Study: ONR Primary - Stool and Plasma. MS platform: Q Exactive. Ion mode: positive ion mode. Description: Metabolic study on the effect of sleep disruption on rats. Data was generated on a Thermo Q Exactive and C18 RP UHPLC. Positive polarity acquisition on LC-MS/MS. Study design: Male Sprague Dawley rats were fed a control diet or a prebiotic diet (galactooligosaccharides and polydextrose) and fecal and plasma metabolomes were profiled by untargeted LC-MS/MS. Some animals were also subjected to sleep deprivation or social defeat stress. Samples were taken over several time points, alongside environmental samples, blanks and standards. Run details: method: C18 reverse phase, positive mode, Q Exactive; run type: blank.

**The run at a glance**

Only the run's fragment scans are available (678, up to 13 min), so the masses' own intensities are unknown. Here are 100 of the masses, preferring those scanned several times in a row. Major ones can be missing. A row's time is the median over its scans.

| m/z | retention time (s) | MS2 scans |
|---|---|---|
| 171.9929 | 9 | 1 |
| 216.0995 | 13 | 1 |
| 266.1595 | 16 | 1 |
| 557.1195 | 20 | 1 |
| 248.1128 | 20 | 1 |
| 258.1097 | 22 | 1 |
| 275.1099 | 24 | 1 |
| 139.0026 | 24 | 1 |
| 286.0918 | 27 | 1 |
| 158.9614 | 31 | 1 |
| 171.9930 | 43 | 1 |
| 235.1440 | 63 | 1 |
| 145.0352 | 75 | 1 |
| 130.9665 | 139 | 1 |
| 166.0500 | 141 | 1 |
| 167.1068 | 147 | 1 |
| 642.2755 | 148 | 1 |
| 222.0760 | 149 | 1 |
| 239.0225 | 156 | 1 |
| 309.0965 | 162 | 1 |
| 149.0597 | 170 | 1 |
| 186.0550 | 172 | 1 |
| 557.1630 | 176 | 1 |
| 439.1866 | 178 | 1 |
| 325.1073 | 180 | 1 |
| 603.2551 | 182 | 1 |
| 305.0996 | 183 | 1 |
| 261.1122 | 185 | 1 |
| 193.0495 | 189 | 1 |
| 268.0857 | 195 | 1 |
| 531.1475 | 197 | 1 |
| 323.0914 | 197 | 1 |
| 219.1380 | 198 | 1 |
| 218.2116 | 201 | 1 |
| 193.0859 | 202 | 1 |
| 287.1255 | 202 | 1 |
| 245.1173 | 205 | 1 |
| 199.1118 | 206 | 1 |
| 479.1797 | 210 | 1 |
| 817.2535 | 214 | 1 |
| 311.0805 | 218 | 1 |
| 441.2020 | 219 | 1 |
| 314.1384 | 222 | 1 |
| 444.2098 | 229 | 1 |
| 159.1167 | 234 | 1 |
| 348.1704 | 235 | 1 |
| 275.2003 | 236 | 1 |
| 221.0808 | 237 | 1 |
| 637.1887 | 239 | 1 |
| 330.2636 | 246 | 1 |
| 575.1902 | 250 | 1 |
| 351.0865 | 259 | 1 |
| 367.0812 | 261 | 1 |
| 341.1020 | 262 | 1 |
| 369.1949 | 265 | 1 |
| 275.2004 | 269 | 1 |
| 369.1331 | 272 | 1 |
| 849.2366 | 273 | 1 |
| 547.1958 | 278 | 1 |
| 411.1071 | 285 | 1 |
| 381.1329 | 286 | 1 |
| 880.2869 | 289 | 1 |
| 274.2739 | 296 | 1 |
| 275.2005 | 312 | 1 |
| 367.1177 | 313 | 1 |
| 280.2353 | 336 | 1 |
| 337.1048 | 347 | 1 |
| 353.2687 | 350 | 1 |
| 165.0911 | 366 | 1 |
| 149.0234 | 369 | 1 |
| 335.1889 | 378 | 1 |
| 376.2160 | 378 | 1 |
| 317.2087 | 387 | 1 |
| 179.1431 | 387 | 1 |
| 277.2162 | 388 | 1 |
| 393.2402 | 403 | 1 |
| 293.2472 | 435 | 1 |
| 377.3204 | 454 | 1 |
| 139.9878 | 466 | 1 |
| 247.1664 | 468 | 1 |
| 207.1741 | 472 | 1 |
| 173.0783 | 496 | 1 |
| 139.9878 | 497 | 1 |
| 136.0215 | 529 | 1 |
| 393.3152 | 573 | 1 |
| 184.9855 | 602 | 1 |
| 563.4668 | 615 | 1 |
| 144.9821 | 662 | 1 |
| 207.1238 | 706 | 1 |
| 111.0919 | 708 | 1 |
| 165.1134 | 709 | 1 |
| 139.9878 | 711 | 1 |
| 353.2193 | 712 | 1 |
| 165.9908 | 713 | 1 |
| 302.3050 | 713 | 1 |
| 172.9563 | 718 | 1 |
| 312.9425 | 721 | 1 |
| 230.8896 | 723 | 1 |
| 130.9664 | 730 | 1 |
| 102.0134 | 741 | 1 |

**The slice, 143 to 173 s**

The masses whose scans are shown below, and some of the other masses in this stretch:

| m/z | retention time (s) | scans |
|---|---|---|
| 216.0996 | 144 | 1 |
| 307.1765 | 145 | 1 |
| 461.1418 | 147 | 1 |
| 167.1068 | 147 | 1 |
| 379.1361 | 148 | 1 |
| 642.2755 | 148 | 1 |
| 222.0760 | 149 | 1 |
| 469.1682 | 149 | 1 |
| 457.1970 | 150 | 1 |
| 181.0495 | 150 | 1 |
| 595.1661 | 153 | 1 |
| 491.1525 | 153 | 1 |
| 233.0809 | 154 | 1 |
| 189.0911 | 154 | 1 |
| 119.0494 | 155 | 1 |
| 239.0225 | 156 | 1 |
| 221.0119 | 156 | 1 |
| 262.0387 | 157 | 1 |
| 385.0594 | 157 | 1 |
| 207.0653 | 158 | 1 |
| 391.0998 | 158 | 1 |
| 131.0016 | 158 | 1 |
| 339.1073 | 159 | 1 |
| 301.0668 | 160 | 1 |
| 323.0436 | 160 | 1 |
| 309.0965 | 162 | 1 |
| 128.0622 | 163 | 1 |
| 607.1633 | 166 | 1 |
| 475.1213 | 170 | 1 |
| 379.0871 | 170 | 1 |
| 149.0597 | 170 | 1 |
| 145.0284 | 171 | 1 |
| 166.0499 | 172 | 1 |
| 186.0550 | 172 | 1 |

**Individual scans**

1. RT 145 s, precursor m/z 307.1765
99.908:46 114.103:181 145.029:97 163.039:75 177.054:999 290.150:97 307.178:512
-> [M+H]+ of C15H22N4O3, probably Feruloyl agmatine, COc1cc(C=CC(=O)NCCCCNC(=N)N)ccc1O. Likely class: Cinnamic acids and derivatives.
Ranked candidates for C15H22N4O3 [M+H]+:
Feruloyl agmatine, COc1cc(C=CC(=O)NCCCCNC(=N)N)ccc1O, p=0.75
something else, p=0.25
Peak formulas, by exact mass:
114.103 C5H12N3+
145.029 C9H5O2+
163.039 C9H7O3+ caffeoyl acylium
177.054 C10H9O3+ feruloyl acylium
290.150 C15H20N3O3+ loss of NH3
307.178 C15H23N4O3+ precursor

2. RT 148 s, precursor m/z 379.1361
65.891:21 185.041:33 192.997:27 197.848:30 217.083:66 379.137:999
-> Ion formula probably C17H24NaO8+.
Ranked candidates for C17H24O8 [M+Na]+:
CC(C)C(=O)Cc1ccc(O)cc1OC1OC(CO)C(O)C(O)C1O, p=0.19
COc1cc(CCC(=O)CC2OC(CO)C(O)C(O)C2O)ccc1O, p=0.05
Zingerone I(2)-glucopyranoside, COc1cc(CCC(C)=O)ccc1OC1OC(CO)C(O)C(O)C1O, p=0.04
something else, p=0.72
Peak formulas, by exact mass:
185.041 C6H10NaO5+
192.997 C5H5O8+
217.083 C11H14NaO3+
379.137 C17H24NaO8+ precursor

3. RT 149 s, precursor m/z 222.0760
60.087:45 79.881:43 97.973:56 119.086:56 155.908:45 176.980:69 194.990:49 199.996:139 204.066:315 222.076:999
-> Likely formula C11H11NO4 ([M+H]+, ion C11H12NO4+).

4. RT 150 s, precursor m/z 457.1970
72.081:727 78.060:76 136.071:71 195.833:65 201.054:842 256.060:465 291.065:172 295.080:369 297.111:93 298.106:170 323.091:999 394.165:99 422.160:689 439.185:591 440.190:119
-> Likely formula C24H28N2O7 ([M+H]+, ion C24H29N2O7+).
Ranked candidates for C24H28N2O7 [M+H]+:
COc1cc(C2c3cc(O)c(OC)cc3C=C(C(=O)O)C2C(=O)NCCCCN)ccc1O (in silico), p=0.15
something else, p=0.85
Peak formulas, by exact mass:
72.081 C4H10N+
201.054 C12H9O3+
256.060 C14H10NO4+
323.091 C19H15O5+
394.165 C23H24NO5+ loss of CH5NO2
422.160 C24H24NO6+ loss of H2O + NH3

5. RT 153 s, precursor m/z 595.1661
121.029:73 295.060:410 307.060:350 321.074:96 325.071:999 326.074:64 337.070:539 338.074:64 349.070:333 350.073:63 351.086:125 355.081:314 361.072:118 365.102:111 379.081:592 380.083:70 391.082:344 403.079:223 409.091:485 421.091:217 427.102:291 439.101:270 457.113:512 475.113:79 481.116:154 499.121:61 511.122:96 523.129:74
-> C27H30O15, seen as [M+H]+. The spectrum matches Vicenin 2, O=c1cc(-c2ccc(O)cc2)oc2c(C3OC(CO)C(O)C(O)C3O)c(O)c(C3OC(CO)C(O)C(O)C3O)c(O)c12 (MSI level 2). Could also be 5,7-dihydroxy-3-(4-hydroxyphenyl)-6,8-bis[3,4,5-trihydroxy-6-(hydroxymethyl)oxan-2-yl]chromen-4-one (O=c1c(-c2ccc(O)cc2)coc2c(C3OC(CO)C(O)C(O)C3O)c(O)c(C3OC(CO)C(O)C(O)C3O)c(O)c12). Class: Flavonoids.
Peak formulas, by exact mass:
295.060 C17H11O5+
307.060 C18H11O5+
325.071 C18H13O6+
337.070 C19H13O6+
355.081 C19H15O7+
365.102 C21H17O6+
427.102 C22H19O9+
457.113 C23H21O10+

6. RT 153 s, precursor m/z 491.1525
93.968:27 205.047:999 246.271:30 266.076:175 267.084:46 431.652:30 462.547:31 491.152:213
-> Likely formula C22H28O11 ([M+Na]+, ion C22H28NaO11+).
Ranked candidates for C22H28O11 [M+Na]+:
COc1cc(C(=O)C(CO)Oc2c(OC)cc(C(O)C(O)CO)cc2OC)cc(OC)c1O (in silico), p=0.19
something else, p=0.81
Peak formulas, by exact mass:
205.047 C9H10NaO4+
266.076 C11H15NaO6+•
267.084 C11H16NaO6+
491.152 C22H28NaO11+ precursor

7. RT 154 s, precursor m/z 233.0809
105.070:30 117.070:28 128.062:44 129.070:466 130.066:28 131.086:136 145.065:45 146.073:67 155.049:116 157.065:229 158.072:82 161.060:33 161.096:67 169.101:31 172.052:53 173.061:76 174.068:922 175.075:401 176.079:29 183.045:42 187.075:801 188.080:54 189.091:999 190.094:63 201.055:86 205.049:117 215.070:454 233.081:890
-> Likely formula C13H12O4 ([M+H]+, ion C13H13O4+).
Peak formulas, by exact mass:
129.070 C10H9+
131.086 C10H11+
145.065 C10H9O+ loss of C3H4O3
155.049 C11H7O+ loss of C2H6O3
157.065 C11H9O+ loss of C2H4O3
161.096 C11H13O+ loss of C2O3
173.061 C11H9O2+ loss of C2H4O2
174.068 C11H10O2+•
175.075 C11H11O2+ loss of C2H2O2
183.045 C12H7O2+
187.075 C12H11O2+ loss of CH2O2
189.091 C12H13O2+ loss of CO2
201.055 C12H9O3+ loss of CH4O
205.049 C11H9O4+ loss of C2H4
215.070 C13H11O3+ loss of H2O
233.081 C13H13O4+ precursor

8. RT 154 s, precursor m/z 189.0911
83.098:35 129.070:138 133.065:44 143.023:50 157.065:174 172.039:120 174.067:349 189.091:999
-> Composition C12H13O2+; not identified further.
Peak formulas, by exact mass:
129.070 C10H9+ loss of C2H4O2
133.065 C9H9O+ loss of C3H4O
157.065 C11H9O+ loss of CH4O
174.067 C11H10O2+•
189.091 C12H13O2+ precursor

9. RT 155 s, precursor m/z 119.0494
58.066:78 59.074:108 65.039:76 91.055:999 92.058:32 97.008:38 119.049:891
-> Composition C8H7O+; not identified further.
Ranked candidates:
Phenylacetic acid, O=C(O)Cc1ccccc1 as [M+H-H2O]+, p=0.18
Benzofuran, c1ccc2occc2c1 as [M+H]+, p=0.07
2-[(E)-but-1-en-3-ynyl]furan, C#CC=Cc1ccco1 as [M+H]+, p=0.04
something else, p=0.71
Peak formulas, by exact mass:
65.039 C5H5+ loss of C3H2O
91.055 C7H7+ loss of CO
119.049 C8H7O+ precursor

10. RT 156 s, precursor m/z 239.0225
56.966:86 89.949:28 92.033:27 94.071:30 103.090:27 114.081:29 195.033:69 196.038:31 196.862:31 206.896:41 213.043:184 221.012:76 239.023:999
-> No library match. Formula: undetermined. Precursor loses H2O to 221.012, CO2 to 195.033.

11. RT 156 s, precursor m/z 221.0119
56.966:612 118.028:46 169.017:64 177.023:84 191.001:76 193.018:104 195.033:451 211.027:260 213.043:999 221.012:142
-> Likely calcium adduct ion: CaC9H9O4+.

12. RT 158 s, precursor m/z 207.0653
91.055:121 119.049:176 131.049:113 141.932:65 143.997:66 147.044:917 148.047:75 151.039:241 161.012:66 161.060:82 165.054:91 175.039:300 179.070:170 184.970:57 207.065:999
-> Composition C11H11O4+; not identified further.
Peak formulas, by exact mass:
91.055 C7H7+
119.049 C8H7O+ loss of C3H4O3
131.049 C9H7O+ loss of C2H4O3
147.044 C9H7O2+ loss of C2H4O2
151.039 C8H7O3+ loss of C3H4O
161.060 C10H9O2+ loss of CH2O2
165.054 C9H9O3+ loss of C2H2O
175.039 C10H7O3+ loss of CH4O
179.070 C10H11O3+ loss of CO
207.065 C11H11O4+ precursor

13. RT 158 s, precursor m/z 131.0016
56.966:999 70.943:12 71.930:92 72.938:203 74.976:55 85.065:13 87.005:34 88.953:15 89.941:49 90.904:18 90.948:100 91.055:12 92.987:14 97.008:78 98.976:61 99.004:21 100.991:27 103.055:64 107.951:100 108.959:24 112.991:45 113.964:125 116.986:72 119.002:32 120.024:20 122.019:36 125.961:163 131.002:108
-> Likely inorganic or metal-containing ion.

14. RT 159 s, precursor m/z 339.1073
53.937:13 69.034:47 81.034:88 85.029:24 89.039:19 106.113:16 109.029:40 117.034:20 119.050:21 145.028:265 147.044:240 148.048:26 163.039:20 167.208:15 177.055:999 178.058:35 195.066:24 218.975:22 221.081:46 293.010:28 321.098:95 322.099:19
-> Composition C16H19O8+; not identified further.
Peak formulas, by exact mass:
69.034 C4H5O+
81.034 C5H5O+
145.028 C9H5O2+
147.044 C9H7O2+
177.055 C10H9O3+
221.081 C12H13O4+

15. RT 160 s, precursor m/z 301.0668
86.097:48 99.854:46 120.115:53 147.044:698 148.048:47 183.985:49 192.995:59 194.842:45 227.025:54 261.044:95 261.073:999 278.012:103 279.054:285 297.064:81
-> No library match. Tentative formulas, best first: C11H13N2O8+, score 0.60. Top candidate: [M+H]+ of C11H12N2O8.

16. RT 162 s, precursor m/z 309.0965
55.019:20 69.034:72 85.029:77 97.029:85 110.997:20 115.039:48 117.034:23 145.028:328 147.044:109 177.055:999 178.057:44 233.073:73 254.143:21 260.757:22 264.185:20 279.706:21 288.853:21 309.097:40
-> Composition C15H17O7+; not identified further.
Peak formulas, by exact mass:
69.034 C4H5O+
85.029 C4H5O2+
97.029 C5H5O2+
115.039 C5H7O3+
145.028 C9H5O2+
147.044 C9H7O2+
177.055 C10H9O3+
309.097 C15H17O7+ precursor

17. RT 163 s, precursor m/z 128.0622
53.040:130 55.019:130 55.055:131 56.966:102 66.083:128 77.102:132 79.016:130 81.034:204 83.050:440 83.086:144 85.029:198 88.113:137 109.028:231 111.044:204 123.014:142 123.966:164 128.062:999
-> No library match. Formula: undetermined.

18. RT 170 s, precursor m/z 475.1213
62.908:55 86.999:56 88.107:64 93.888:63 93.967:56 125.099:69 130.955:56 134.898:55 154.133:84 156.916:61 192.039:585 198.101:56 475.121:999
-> Ion formula probably C21H24NaO11+.
Peak formulas, by exact mass:
192.039 C8H9NaO4+•
475.121 C21H24NaO11+ precursor

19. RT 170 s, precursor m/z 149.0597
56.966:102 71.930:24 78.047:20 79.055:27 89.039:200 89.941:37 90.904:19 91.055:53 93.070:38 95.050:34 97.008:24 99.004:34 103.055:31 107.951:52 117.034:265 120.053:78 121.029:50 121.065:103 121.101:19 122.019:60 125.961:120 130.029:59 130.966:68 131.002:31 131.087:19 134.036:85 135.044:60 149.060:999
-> Composition C9H9O2+; not identified further.
Peak formulas, by exact mass:
79.055 C6H7+ loss of C3H2O2
89.039 C7H5+ loss of C2H4O2
91.055 C7H7+ loss of C2H2O2
93.070 C7H9+ loss of C2O2
95.050 C6H7O+ loss of C3H2O
103.055 C8H7+ loss of CH2O2
117.034 C8H5O+ loss of CH4O
121.029 C7H5O2+ loss of C2H4
121.065 C8H9O+ loss of CO
134.036 C8H6O2+•
135.044 C8H7O2+ loss of CH2
149.060 C9H9O2+ precursor

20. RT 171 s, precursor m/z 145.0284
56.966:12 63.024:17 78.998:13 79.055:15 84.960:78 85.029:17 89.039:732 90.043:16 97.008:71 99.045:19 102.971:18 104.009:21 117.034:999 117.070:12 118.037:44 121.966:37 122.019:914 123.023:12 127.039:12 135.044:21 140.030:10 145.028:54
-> Composition C9H5O2+; not identified further. May be an in-source fragment.
Peak formulas, by exact mass:
89.039 C7H5+ loss of C2O2
117.034 C8H5O+ loss of CO
145.028 C9H5O2+ precursor

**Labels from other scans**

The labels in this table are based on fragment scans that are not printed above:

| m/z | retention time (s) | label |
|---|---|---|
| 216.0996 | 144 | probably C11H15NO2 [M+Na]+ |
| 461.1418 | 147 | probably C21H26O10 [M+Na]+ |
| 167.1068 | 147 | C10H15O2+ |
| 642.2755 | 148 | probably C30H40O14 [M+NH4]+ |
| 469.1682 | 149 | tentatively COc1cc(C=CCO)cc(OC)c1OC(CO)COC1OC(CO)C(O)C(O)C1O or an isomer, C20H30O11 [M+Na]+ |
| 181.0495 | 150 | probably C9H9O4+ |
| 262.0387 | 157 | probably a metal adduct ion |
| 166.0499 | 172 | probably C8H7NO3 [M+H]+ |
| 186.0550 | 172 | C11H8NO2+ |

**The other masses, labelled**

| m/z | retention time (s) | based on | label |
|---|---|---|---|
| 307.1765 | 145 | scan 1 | likely Feruloyl agmatine, C15H22N4O3 [M+H]+ |
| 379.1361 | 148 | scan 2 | tentatively C17H24NaO8+ |
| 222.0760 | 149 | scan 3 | probably C11H11NO4 [M+H]+ |
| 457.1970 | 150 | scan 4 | probably C24H28N2O7 [M+H]+ |
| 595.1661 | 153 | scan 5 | putatively Vicenin 2 or an isomer, C27H30O15 [M+H]+ |
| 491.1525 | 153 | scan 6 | probably C22H28O11 [M+Na]+ |
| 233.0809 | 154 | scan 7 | probably C13H12O4 [M+H]+ |
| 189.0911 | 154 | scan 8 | C12H13O2+ |
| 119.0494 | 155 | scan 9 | C8H7O+ |
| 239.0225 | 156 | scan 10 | unknown |
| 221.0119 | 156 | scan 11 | probably a calcium adduct ion |
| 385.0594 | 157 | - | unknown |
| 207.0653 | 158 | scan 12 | C11H11O4+ |
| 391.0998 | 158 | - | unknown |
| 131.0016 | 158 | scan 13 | probably an inorganic or metal-containing ion |
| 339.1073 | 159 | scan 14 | C16H19O8+ |
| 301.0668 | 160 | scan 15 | unknown |
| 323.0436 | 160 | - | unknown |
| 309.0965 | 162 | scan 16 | C15H17O7+ |
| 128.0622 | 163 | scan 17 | unknown |
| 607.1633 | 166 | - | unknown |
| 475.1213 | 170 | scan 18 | tentatively C21H24NaO11+ |
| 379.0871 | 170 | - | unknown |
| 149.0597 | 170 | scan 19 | C9H9O2+ |
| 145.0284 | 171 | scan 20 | probably C9H5O2+ |